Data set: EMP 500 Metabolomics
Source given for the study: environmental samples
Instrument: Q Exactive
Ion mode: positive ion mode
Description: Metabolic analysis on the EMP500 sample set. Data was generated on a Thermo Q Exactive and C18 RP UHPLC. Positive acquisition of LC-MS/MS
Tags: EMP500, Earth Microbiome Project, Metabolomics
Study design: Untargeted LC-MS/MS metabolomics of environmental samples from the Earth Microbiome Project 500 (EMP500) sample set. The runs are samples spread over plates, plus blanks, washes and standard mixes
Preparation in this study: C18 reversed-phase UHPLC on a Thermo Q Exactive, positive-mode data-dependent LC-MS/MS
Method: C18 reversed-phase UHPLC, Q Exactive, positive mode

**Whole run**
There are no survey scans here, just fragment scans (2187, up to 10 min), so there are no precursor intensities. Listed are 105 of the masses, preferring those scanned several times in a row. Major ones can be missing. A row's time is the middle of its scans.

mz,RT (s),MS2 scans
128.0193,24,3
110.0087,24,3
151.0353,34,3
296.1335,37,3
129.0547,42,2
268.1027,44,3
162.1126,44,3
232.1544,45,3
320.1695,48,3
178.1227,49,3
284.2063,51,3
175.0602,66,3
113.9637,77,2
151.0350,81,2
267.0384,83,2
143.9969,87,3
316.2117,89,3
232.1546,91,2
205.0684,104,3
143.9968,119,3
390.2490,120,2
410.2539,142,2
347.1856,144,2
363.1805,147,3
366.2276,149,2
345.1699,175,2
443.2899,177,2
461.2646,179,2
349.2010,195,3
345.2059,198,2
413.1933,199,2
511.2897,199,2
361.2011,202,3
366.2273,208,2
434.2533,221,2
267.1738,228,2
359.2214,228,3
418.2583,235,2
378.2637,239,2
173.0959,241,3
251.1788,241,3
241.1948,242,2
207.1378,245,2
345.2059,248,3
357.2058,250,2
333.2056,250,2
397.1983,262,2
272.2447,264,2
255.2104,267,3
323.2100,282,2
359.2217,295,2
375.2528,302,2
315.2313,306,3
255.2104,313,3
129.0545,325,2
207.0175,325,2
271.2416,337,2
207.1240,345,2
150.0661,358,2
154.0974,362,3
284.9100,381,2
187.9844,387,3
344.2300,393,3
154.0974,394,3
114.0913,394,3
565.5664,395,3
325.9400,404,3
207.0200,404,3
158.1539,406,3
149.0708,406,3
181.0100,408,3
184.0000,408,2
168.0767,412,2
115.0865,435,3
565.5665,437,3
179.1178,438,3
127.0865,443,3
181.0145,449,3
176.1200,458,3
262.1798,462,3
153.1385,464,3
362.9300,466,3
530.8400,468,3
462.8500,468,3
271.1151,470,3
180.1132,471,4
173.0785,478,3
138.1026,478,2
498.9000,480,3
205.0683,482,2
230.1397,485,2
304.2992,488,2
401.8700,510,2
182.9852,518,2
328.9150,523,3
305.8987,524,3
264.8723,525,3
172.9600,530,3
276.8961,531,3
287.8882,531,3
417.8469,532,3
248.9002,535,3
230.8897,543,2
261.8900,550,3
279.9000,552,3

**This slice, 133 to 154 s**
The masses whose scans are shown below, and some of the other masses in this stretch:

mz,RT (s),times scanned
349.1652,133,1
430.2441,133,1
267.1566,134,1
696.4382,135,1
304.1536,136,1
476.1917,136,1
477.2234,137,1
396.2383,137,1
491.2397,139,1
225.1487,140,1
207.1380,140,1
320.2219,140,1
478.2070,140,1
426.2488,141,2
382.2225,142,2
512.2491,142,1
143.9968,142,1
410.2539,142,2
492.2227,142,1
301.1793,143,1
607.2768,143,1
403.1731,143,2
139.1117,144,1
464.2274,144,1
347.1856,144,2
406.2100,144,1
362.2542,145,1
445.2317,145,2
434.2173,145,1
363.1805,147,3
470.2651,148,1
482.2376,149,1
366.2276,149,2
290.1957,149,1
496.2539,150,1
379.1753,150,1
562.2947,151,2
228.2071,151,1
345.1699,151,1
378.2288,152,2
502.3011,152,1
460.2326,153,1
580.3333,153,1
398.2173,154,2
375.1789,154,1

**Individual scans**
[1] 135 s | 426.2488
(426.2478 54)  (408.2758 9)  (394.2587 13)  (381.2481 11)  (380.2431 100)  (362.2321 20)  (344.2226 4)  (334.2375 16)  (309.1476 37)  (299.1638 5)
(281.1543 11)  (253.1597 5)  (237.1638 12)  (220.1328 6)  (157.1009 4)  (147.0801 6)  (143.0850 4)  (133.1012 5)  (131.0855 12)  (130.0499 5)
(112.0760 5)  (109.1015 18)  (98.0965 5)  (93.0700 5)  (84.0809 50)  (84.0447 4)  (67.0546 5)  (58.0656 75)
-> Tentative composition C22H36NO7+. Confidence 0.50.
Fragment ions: 58.0656 C3H8N+; 67.0546 C5H7+; 84.0447 C4H6NO+; 84.0809 C5H10N+; 93.0700 C7H9+; 98.0965 C6H12N+; 109.1015 C8H13+; 112.0760 C6H10NO+; 130.0499 C5H8NO3+; 131.0855 C10H11+; 133.1012 C10H13+; 143.0850 C11H11+; 147.0801 C10H11O+; 157.1009 C12H13+; 220.1328 C13H18NO2+; 281.1543 C19H21O2+; 299.1638 C19H23O3+; 309.1476 C20H21O3+; 334.2375 C20H32NO3+ (loss of C2H4O4); 344.2226 C21H30NO3+; 362.2321 C21H32NO4+ (loss of CH2O2 + H2O); 380.2431 C21H34NO5+ (loss of CH2O2); 426.2478 C22H36NO7+ precursor

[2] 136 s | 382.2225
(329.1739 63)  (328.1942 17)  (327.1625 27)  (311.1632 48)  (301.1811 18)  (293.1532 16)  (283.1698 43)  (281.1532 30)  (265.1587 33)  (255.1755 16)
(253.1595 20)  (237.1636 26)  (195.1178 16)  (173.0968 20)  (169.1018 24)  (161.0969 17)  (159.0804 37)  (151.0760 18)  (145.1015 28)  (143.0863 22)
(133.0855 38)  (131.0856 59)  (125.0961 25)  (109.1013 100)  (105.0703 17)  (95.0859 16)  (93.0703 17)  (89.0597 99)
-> Likely formula C20H28O6 ([M+NH4]+, ion C20H32NO6+). Confidence 0.94.
Fragment ions: 89.0597 C4H9O2+; 93.0703 C7H9+; 95.0859 C7H11+; 105.0703 C8H9+; 109.1013 C8H13+; 125.0961 C8H13O+; 131.0856 C10H11+; 133.0855 C6H13O3+; 143.0863 C11H11+; 145.1015 C11H13+; 151.0760 C9H11O2+; 159.0804 C11H11O+; 161.0969 C11H13O+; 169.1018 C13H13+; 173.0968 C12H13O+; 195.1178 C15H15+; 237.1636 C18H21+; 253.1595 C18H21O+; 255.1755 C18H23O+; 265.1587 C19H21O+; 281.1532 C19H21O2+; 283.1698 C19H23O2+; 293.1532 C20H21O2+; 301.1811 C19H25O3+; 311.1632 C20H23O3+; 329.1739 C20H25O4+ (loss of 2 H2O + NH3)

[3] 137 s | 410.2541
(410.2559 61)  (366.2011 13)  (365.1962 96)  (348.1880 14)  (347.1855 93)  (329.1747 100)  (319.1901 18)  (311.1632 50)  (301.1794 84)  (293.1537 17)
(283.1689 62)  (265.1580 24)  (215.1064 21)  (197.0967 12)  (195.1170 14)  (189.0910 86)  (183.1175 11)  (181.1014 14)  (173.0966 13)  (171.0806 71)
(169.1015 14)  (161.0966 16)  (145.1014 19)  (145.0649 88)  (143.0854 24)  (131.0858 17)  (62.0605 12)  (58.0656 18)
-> Tentative composition C22H36NO6+. A better scan would help confirm this. Confidence 0.55.
Fragment ions: 131.0858 C10H11+; 143.0854 C11H11+; 145.0649 C10H9O+; 145.1014 C11H13+; 161.0966 C11H13O+; 169.1015 C13H13+; 171.0806 C12H11O+; 173.0966 C12H13O+; 181.1014 C14H13+; 183.1175 C14H15+; 189.0910 C12H13O2+; 195.1170 C15H15+; 197.0967 C14H13O+; 215.1064 C14H15O2+; 265.1580 C19H21O+; 283.1689 C19H23O2+; 293.1537 C20H21O2+; 301.1794 C19H25O3+; 311.1632 C20H23O3+; 319.1901 C19H27O4+ (loss of C3H9NO2); 329.1747 C20H25O4+; 347.1855 C20H27O5+; 365.1962 C20H29O6+ (loss of C2H7N); 410.2559 C22H36NO6+ precursor

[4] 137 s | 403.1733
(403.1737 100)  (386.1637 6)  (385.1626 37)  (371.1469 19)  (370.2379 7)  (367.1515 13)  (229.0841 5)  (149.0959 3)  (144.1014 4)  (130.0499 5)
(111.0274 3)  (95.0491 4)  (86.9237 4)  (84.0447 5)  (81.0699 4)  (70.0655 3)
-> Tentative composition C20H28NaO7+. Confidence 0.74.
Fragment ions: 81.0699 C6H9+; 95.0491 C6H7O+; 149.0959 C10H13O+; 229.0841 C12H14NaO3+; 371.1469 C19H24NaO6+ (loss of CH4O); 385.1626 C20H26NaO6+ (loss of H2O); 403.1737 C20H28NaO7+ precursor

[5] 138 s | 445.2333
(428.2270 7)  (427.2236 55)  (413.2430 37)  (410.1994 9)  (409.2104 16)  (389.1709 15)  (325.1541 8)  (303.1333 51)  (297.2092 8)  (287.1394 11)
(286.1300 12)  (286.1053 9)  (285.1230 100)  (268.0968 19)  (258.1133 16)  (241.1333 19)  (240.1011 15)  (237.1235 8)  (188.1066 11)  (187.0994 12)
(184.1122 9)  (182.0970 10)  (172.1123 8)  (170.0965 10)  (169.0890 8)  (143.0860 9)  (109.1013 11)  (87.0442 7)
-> Tentative composition C24H33N2O6+. Confidence 0.74.
Fragment ions: 87.0442 C4H7O2+; 109.1013 C8H13+; 143.0860 C11H11+; 170.0965 C12H12N+; 172.1123 C12H14N+; 182.0970 C13H12N+; 184.1122 C13H14N+; 187.0994 C12H13NO+•; 188.1066 C12H14NO+; 237.1235 C12H17N2O3+; 240.1011 C15H14NO2+; 241.1333 C15H17N2O+; 258.1133 C15H16NO3+; 268.0968 C16H14NO3+; 285.1230 C16H17N2O3+; 286.1300 C13H20NO6+; 287.1394 C16H19N2O3+; 303.1333 C16H19N2O4+; 325.1541 C19H21N2O3+; 389.1709 C20H25N2O6+ (loss of C4H8); 409.2104 C24H29N2O4+ (loss of 2 H2O); 427.2236 C24H31N2O5+ (loss of H2O)

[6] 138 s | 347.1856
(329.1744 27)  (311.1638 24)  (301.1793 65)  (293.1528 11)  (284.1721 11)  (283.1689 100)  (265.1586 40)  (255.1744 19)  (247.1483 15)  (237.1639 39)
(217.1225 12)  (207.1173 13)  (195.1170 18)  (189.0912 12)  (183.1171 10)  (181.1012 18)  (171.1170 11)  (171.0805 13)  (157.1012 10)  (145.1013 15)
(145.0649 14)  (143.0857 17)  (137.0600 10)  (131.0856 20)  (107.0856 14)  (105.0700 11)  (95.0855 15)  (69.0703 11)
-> Elutes with scan 2, and together they fit one molecule, C20H28O6, as [M+NH4]+ there and [M+H-H2O]+ here. So this ion is probably C20H27O5+.
Fragment ions: 95.0855 C7H11+; 105.0700 C8H9+; 107.0856 C8H11+; 131.0856 C10H11+; 143.0857 C11H11+; 145.0649 C10H9O+; 145.1013 C11H13+; 157.1012 C12H13+; 171.0805 C12H11O+; 171.1170 C13H15+; 181.1012 C14H13+; 183.1171 C14H15+; 189.0912 C12H13O2+; 195.1170 C15H15+; 255.1744 C18H23O+ (loss of C2H4O4); 265.1586 C19H21O+; 283.1689 C19H23O2+ (loss of CH2O2 + H2O); 301.1793 C19H25O3+ (loss of CH2O2); 329.1744 C20H25O4+ (loss of H2O)

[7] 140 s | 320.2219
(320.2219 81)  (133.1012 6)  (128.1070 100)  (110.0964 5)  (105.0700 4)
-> Ion formula C19H30NO3+; adduct and structure open. Confidence 1.00.
Fragment ions: 105.0700 C8H9+; 110.0964 C7H12N+; 128.1070 C7H14NO+; 133.1012 C10H13+; 320.2219 C19H30NO3+ precursor

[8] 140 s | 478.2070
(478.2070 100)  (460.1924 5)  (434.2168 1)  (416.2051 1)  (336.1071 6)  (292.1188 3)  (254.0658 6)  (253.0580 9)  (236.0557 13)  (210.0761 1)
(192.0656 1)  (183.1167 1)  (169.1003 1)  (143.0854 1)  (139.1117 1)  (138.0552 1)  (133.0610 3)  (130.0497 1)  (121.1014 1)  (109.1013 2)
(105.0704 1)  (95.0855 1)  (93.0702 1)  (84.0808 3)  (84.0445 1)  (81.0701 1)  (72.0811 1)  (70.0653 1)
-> Ranked ion formulas (unconfirmed): C24H32NO9+ 0.74. Assuming C24H32NO9+: assigned ions: 434.2168 C23H32NO7+, 416.2051 C23H30NO6+, 336.1071 C16H18NO7+, 292.1188 C15H18NO5+, 254.0658 C11H12NO6+, 236.0557 C11H10NO5+, 210.0761 C10H12NO4+, 192.0656 C10H10NO3+, 183.1167 C14H15+, 169.1003 C13H13+, 143.0854 C11H11+, 139.1117 C9H15O+, 121.1014 C9H13+, 109.1013 C8H13+, 105.0704 C8H9+, 95.0855 C7H11+, 93.0702 C7H9+, 81.0701 C6H9+. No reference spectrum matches.

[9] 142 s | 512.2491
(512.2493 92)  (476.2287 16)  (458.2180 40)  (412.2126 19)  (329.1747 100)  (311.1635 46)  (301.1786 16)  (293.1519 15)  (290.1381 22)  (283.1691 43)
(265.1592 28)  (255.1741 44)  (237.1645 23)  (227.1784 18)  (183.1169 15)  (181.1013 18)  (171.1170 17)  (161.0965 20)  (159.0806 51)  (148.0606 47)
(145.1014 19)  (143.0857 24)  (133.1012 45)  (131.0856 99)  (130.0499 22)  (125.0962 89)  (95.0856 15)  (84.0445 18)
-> Tentative composition C25H38NO10+. Confidence 0.63.
Fragment ions: 84.0445 C4H6NO+; 95.0856 C7H11+; 125.0962 C8H13O+; 130.0499 C5H8NO3+; 131.0856 C10H11+; 133.1012 C10H13+; 143.0857 C11H11+; 145.1014 C11H13+; 148.0606 C5H10NO4+; 159.0806 C11H11O+; 161.0965 C11H13O+; 171.1170 C13H15+; 181.1013 C14H13+; 183.1169 C14H15+; 227.1784 C17H23+; 237.1645 C18H21+; 255.1741 C18H23O+; 265.1592 C19H21O+; 283.1691 C19H23O2+; 290.1381 C16H20NO4+; 301.1786 C19H25O3+; 329.1747 C20H25O4+; 412.2126 C24H30NO5+; 458.2180 C25H32NO7+ (loss of 3 H2O); 476.2287 C25H34NO8+ (loss of 2 H2O); 512.2493 C25H38NO10+ precursor

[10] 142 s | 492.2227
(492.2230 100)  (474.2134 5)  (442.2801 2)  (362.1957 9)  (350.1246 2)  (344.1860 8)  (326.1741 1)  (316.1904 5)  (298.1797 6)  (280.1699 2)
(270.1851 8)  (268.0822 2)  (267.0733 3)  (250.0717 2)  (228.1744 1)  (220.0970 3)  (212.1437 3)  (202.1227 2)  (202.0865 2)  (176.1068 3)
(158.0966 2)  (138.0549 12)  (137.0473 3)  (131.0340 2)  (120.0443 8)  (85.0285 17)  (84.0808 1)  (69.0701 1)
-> Ion formula C25H34NO9+; adduct and structure open. Confidence 0.93.
Fragment ions: 69.0701 C5H9+; 84.0808 C5H10N+; 85.0285 C4H5O2+; 120.0443 C7H6NO+; 131.0340 C5H7O4+; 137.0473 C7H7NO2+•; 138.0549 C7H8NO2+; 158.0966 C11H12N+; 176.1068 C11H14NO+; 202.0865 C12H12NO2+; 202.1227 C13H16NO+; 212.1437 C15H18N+; 220.0970 C12H14NO3+; 228.1744 C16H22N+; 250.0717 C12H12NO5+; 267.0733 C12H13NO6+•; 268.0822 C12H14NO6+; 270.1851 C18H24NO+; 280.1699 C19H22NO+; 298.1797 C19H24NO2+; 316.1904 C19H26NO3+; 326.1741 C20H24NO3+; 344.1860 C20H26NO4+; 350.1246 C17H20NO7+; 362.1957 C20H28NO5+; 474.2134 C25H32NO8+ (loss of H2O); 492.2230 C25H34NO9+ precursor

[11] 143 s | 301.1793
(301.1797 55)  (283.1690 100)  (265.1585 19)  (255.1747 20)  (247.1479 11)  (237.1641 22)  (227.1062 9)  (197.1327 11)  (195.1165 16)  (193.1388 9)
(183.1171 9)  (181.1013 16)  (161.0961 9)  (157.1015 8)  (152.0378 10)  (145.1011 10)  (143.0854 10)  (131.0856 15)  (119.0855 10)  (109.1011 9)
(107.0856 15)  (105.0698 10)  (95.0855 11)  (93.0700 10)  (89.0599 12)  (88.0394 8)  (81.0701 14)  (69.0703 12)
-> Ion formula C19H25O3+; adduct and structure open. Confidence 1.00.
Fragment ions: 69.0703 C5H9+; 81.0701 C6H9+; 93.0700 C7H9+; 95.0855 C7H11+; 105.0698 C8H9+; 107.0856 C8H11+; 109.1011 C8H13+; 119.0855 C9H11+; 131.0856 C10H11+; 143.0854 C11H11+; 145.1011 C11H13+; 157.1015 C12H13+; 161.0961 C11H13O+; 181.1013 C14H13+; 183.1171 C14H15+; 195.1165 C15H15+; 197.1327 C15H17+; 227.1062 C15H15O2+ (loss of C4H10O); 237.1641 C18H21+ (loss of CH2O2 + H2O); 247.1479 C19H19+ (loss of 3 H2O); 255.1747 C18H23O+ (loss of CH2O2); 265.1585 C19H21O+ (loss of 2 H2O); 283.1690 C19H23O2+ (loss of H2O); 301.1797 C19H25O3+ precursor

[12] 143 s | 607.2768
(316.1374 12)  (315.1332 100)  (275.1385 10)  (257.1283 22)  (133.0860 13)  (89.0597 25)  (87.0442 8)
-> Fragments with one fitting formula: 133.0860 C6H13O3+, 89.0597 C4H9O2+, 87.0442 C4H7O2+. Often a marker: 89.0597 (polyethylene glycol unit); isomers are possible. No formula scored well. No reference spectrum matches.

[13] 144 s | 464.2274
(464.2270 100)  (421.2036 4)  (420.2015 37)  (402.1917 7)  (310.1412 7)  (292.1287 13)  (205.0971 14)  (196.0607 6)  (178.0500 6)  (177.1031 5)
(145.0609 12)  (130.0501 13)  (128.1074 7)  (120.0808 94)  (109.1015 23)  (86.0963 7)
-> Fragments with one fitting formula: 145.0609 C5H9N2O3+, 130.0501 C5H8NO3+, 128.1074 C7H14NO+, 120.0808 C8H10N+, 109.1015 C8H13+, 86.0963 C5H12N+. Often a marker: 120.0808 (phenylalanine immonium); isomers are possible. No formula scored well. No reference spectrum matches.

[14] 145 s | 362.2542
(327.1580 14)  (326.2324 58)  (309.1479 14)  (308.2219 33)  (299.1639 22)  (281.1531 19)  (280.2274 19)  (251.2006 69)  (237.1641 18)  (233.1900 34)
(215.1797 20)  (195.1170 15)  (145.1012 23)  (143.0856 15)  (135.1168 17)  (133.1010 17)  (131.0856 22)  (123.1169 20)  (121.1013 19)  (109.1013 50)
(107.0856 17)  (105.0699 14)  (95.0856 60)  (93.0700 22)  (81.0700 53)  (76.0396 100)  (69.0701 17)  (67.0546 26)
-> Likely formula C18H35NO6 ([M+H]+, ion C18H36NO6+). Confidence 0.94. Likely class: Carboxylic acids and derivatives.
Fragment ions: 67.0546 C5H7+; 69.0701 C5H9+; 76.0396 C2H6NO2+; 81.0700 C6H9+; 93.0700 C7H9+; 95.0856 C7H11+; 105.0699 C8H9+; 107.0856 C8H11+; 109.1013 C8H13+; 121.1013 C9H13+; 123.1169 C9H15+; 131.0856 C10H11+; 133.1010 C10H13+; 135.1168 C10H15+; 143.0856 C11H11+; 145.1012 C11H13+; 195.1170 C15H15+; 215.1797 C16H23+; 233.1900 C16H25O+; 251.2006 C16H27O2+; 280.2274 C17H30NO2+; 308.2219 C18H30NO3+ (loss of 3 H2O); 326.2324 C18H32NO4+ (loss of 2 H2O)
Structure candidates for C18H35NO6 [M+H]+, most likely first: O=C(O)CNC(=O)CCCCCCCC(O)C(O)CCCCCCO (in silico) 0.16; other 0.84

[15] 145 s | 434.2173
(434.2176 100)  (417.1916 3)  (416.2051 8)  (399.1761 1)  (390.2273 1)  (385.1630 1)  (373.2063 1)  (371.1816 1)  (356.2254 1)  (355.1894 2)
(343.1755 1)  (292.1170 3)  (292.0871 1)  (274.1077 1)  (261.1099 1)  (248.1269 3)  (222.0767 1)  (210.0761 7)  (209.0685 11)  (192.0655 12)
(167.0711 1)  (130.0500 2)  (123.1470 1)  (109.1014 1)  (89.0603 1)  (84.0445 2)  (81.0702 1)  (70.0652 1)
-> Tentative composition C23H32NO7+. Confidence 0.78.
Fragment ions: 70.0652 C4H8N+; 81.0702 C6H9+; 84.0445 C4H6NO+; 89.0603 C4H9O2+; 109.1014 C8H13+; 130.0500 C5H8NO3+; 167.0711 C9H11O3+; 192.0655 C10H10NO3+; 209.0685 C10H11NO4+•; 210.0761 C10H12NO4+; 222.0767 C11H12NO4+; 248.1269 C14H18NO3+; 274.1077 C15H16NO4+; 292.1170 C15H18NO5+; 343.1755 C17H27O7+ (loss of C6H5N); 355.1894 C22H27O4+ (loss of CH5NO3); 385.1630 C22H25O6+; 390.2273 C22H32NO5+ (loss of CO2); 416.2051 C23H30NO6+ (loss of H2O); 417.1916 C23H29O7+ (loss of NH3); 434.2176 C23H32NO7+ precursor

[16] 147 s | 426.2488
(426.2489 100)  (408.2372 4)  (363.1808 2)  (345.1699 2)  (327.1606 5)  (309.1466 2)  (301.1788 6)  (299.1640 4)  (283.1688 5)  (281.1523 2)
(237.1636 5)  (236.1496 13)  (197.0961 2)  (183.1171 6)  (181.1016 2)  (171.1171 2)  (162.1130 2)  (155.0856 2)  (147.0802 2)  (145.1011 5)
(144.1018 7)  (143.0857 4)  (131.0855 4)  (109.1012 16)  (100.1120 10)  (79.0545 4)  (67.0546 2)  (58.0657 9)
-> Tentative composition C22H36NO7+. Confidence 0.72.
Fragment ions: 58.0657 C3H8N+; 67.0546 C5H7+; 79.0545 C6H7+; 100.1120 C6H14N+; 109.1012 C8H13+; 131.0855 C10H11+; 143.0857 C11H11+; 144.1018 C7H14NO2+; 145.1011 C11H13+; 147.0802 C10H11O+; 155.0856 C12H11+; 162.1130 C7H16NO3+; 171.1171 C13H15+; 181.1016 C14H13+; 183.1171 C14H15+; 197.0961 C14H13O+; 236.1496 C10H22NO5+; 281.1523 C19H21O2+; 283.1688 C19H23O2+; 299.1640 C19H23O3+; 301.1788 C19H25O3+; 327.1606 C20H23O4+; 345.1699 C20H25O5+; 363.1808 C20H27O6+; 408.2372 C22H34NO6+ (loss of H2O); 426.2489 C22H36NO7+ precursor

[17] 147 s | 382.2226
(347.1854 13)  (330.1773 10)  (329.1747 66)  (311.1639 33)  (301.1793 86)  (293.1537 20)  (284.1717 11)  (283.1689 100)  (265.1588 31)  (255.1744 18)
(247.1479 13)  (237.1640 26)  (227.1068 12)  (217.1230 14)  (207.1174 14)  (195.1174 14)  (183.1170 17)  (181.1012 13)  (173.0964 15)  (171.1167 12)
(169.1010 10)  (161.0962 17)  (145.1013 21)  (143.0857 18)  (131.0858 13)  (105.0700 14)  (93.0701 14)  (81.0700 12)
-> Likely formula C20H28O6 ([M+NH4]+, ion C20H32NO6+). Confidence 1.00.
Fragment ions: 81.0700 C6H9+; 93.0701 C7H9+; 105.0700 C8H9+; 131.0858 C10H11+; 143.0857 C11H11+; 145.1013 C11H13+; 161.0962 C11H13O+; 169.1010 C13H13+; 171.1167 C13H15+; 173.0964 C12H13O+; 181.1012 C14H13+; 183.1170 C14H15+; 195.1174 C15H15+; 207.1174 C16H15+; 217.1230 C14H17O2+; 237.1640 C18H21+; 247.1479 C19H19+; 255.1744 C18H23O+; 265.1588 C19H21O+; 283.1689 C19H23O2+; 293.1537 C20H21O2+; 301.1793 C19H25O3+; 311.1639 C20H23O3+; 329.1747 C20H25O4+ (loss of 2 H2O + NH3); 347.1854 C20H27O5+ (loss of H2O + NH3)

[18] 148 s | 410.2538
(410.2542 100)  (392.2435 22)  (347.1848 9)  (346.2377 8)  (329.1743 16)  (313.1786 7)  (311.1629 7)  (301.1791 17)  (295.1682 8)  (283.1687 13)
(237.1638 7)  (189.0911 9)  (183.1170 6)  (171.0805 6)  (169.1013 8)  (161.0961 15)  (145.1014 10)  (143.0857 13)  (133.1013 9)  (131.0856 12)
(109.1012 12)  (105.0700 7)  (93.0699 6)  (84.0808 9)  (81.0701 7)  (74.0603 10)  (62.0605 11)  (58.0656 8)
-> Tentative composition C22H36NO6+. Confidence 0.79.
Fragment ions: 58.0656 C3H8N+; 62.0605 C2H8NO+; 74.0603 C3H8NO+; 81.0701 C6H9+; 84.0808 C5H10N+; 93.0699 C7H9+; 105.0700 C8H9+; 109.1012 C8H13+; 131.0856 C10H11+; 133.1013 C10H13+; 143.0857 C11H11+; 145.1014 C11H13+; 161.0961 C11H13O+; 169.1013 C13H13+; 171.0805 C12H11O+; 183.1170 C14H15+; 189.0911 C12H13O2+; 283.1687 C19H23O2+; 295.1682 C20H23O2+; 301.1791 C19H25O3+; 311.1629 C20H23O3+; 313.1786 C20H25O3+; 329.1743 C20H25O4+; 346.2377 C21H32NO3+ (loss of CH2O2 + H2O); 347.1848 C20H27O5+; 392.2435 C22H34NO5+ (loss of H2O); 410.2542 C22H36NO6+ precursor

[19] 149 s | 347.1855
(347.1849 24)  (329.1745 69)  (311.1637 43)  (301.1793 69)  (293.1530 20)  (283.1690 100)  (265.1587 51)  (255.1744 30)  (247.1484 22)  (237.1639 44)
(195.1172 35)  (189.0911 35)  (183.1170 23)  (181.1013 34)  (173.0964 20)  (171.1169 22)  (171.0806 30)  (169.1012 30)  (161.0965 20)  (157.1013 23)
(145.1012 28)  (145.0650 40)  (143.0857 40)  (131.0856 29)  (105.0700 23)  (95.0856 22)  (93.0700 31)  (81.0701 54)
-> This mass peaks at the same time as that of scan 2, and together they fit one molecule, C20H28O6, as [M+NH4]+ there and [M+H-H2O]+ here. The ion is then C20H27O5+.
Fragment ions: 81.0701 C6H9+; 93.0700 C7H9+; 95.0856 C7H11+; 105.0700 C8H9+; 131.0856 C10H11+; 143.0857 C11H11+; 145.0650 C10H9O+; 145.1012 C11H13+; 157.1013 C12H13+; 161.0965 C11H13O+; 169.1012 C13H13+; 171.0806 C12H11O+; 171.1169 C13H15+; 173.0964 C12H13O+; 181.1013 C14H13+; 183.1170 C14H15+; 189.0911 C12H13O2+; 195.1172 C15H15+; 237.1639 C18H21+; 247.1484 C19H19+; 255.1744 C18H23O+ (loss of C2H4O4); 265.1587 C19H21O+; 283.1690 C19H23O2+ (loss of CH2O2 + H2O); 293.1530 C20H21O2+ (loss of 3 H2O); 301.1793 C19H25O3+ (loss of CH2O2); 311.1637 C20H23O3+ (loss of 2 H2O); 329.1745 C20H25O4+ (loss of H2O); 347.1849 C20H27O5+ precursor

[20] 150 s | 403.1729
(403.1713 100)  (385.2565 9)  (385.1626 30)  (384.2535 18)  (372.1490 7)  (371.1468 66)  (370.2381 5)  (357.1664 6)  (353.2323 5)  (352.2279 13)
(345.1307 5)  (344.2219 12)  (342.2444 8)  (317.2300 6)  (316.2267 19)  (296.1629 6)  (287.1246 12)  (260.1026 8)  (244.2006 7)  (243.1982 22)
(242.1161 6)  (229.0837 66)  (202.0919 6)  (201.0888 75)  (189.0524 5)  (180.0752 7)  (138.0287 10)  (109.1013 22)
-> Tentative composition C20H28NaO7+. Confidence 0.80.
Fragment ions: 109.1013 C8H13+; 189.0524 C9H10NaO3+; 201.0888 C11H14NaO2+; 229.0837 C12H14NaO3+; 260.1026 C13H17NaO4+•; 287.1246 C15H20NaO4+; 345.1307 C17H22NaO6+ (loss of C3H6O); 357.1664 C19H26NaO5+ (loss of CH2O2); 371.1468 C19H24NaO6+ (loss of CH4O); 385.1626 C20H26NaO6+ (loss of H2O); 403.1713 C20H28NaO7+ precursor

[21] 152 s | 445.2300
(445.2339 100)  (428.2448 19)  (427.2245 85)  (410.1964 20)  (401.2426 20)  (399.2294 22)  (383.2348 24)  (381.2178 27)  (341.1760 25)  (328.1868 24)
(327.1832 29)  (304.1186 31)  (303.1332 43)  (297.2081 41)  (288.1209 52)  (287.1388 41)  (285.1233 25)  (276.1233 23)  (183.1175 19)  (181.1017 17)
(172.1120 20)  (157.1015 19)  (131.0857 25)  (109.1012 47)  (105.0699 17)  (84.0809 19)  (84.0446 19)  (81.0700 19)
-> Neutral losses: CO2 to 401.2426. Fragments with one fitting formula: 172.1120 C12H14N+, 157.1015 C12H13+, 131.0857 C10H11+, 109.1012 C8H13+, 105.0699 C8H9+, 84.0809 C5H10N+, 84.0446 C4H6NO+, 81.0700 C6H9+. Often a marker: 84.0809 (lysine or pipecolate immonium), 84.0446 (glutamate or glutamine fragment); isomers are possible. No formula scored well. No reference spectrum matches.

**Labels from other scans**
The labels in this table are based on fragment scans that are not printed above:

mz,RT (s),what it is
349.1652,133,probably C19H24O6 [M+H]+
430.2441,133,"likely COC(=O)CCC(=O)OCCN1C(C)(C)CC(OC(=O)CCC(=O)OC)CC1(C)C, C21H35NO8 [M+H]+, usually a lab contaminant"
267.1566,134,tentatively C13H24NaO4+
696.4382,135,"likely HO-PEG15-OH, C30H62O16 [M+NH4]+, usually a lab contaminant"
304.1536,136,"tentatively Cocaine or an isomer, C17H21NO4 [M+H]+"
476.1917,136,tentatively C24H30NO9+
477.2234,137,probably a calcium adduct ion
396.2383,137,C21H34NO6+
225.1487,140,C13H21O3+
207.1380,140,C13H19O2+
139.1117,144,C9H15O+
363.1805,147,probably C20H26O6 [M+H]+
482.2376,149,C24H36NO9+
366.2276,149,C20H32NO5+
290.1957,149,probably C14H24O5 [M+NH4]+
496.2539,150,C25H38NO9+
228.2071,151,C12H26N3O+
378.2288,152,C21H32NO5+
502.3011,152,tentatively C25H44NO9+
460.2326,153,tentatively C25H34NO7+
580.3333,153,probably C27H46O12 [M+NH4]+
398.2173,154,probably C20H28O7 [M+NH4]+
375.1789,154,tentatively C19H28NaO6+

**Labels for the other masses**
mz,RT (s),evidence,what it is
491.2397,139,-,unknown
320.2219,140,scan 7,C19H30NO3+
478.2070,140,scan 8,unknown
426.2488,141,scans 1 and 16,tentatively C22H36NO7+
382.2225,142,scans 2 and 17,probably C20H28O6 [M+NH4]+
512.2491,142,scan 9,tentatively C25H38NO10+
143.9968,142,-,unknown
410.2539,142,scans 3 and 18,tentatively C22H36NO6+
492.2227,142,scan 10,C25H34NO9+
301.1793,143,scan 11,C19H25O3+
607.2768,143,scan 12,unknown
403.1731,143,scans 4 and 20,tentatively C20H28NaO7+
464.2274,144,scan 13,unknown
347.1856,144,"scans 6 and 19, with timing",probably [M+H-H2O]+ of the molecule that gives 382.2225 (C20H28O6)
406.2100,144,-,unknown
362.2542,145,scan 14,probably C18H35NO6 [M+H]+
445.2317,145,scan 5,tentatively C24H33N2O6+
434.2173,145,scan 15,tentatively C23H32NO7+
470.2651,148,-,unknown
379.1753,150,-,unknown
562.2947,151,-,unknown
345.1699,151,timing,probably [M+H-H2O]+ of the molecule that gives 363.1805 (C20H26O6)

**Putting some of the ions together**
- At 142 s, 2 masses probably come from one molecule, C20H28O6: 382.2225 [M+NH4]+ and 347.1856 [M+H-H2O]+.
- At 147 s, 2 masses probably come from one molecule, C20H26O6: 363.1805 [M+H]+ and 345.1699 [M+H-H2O]+.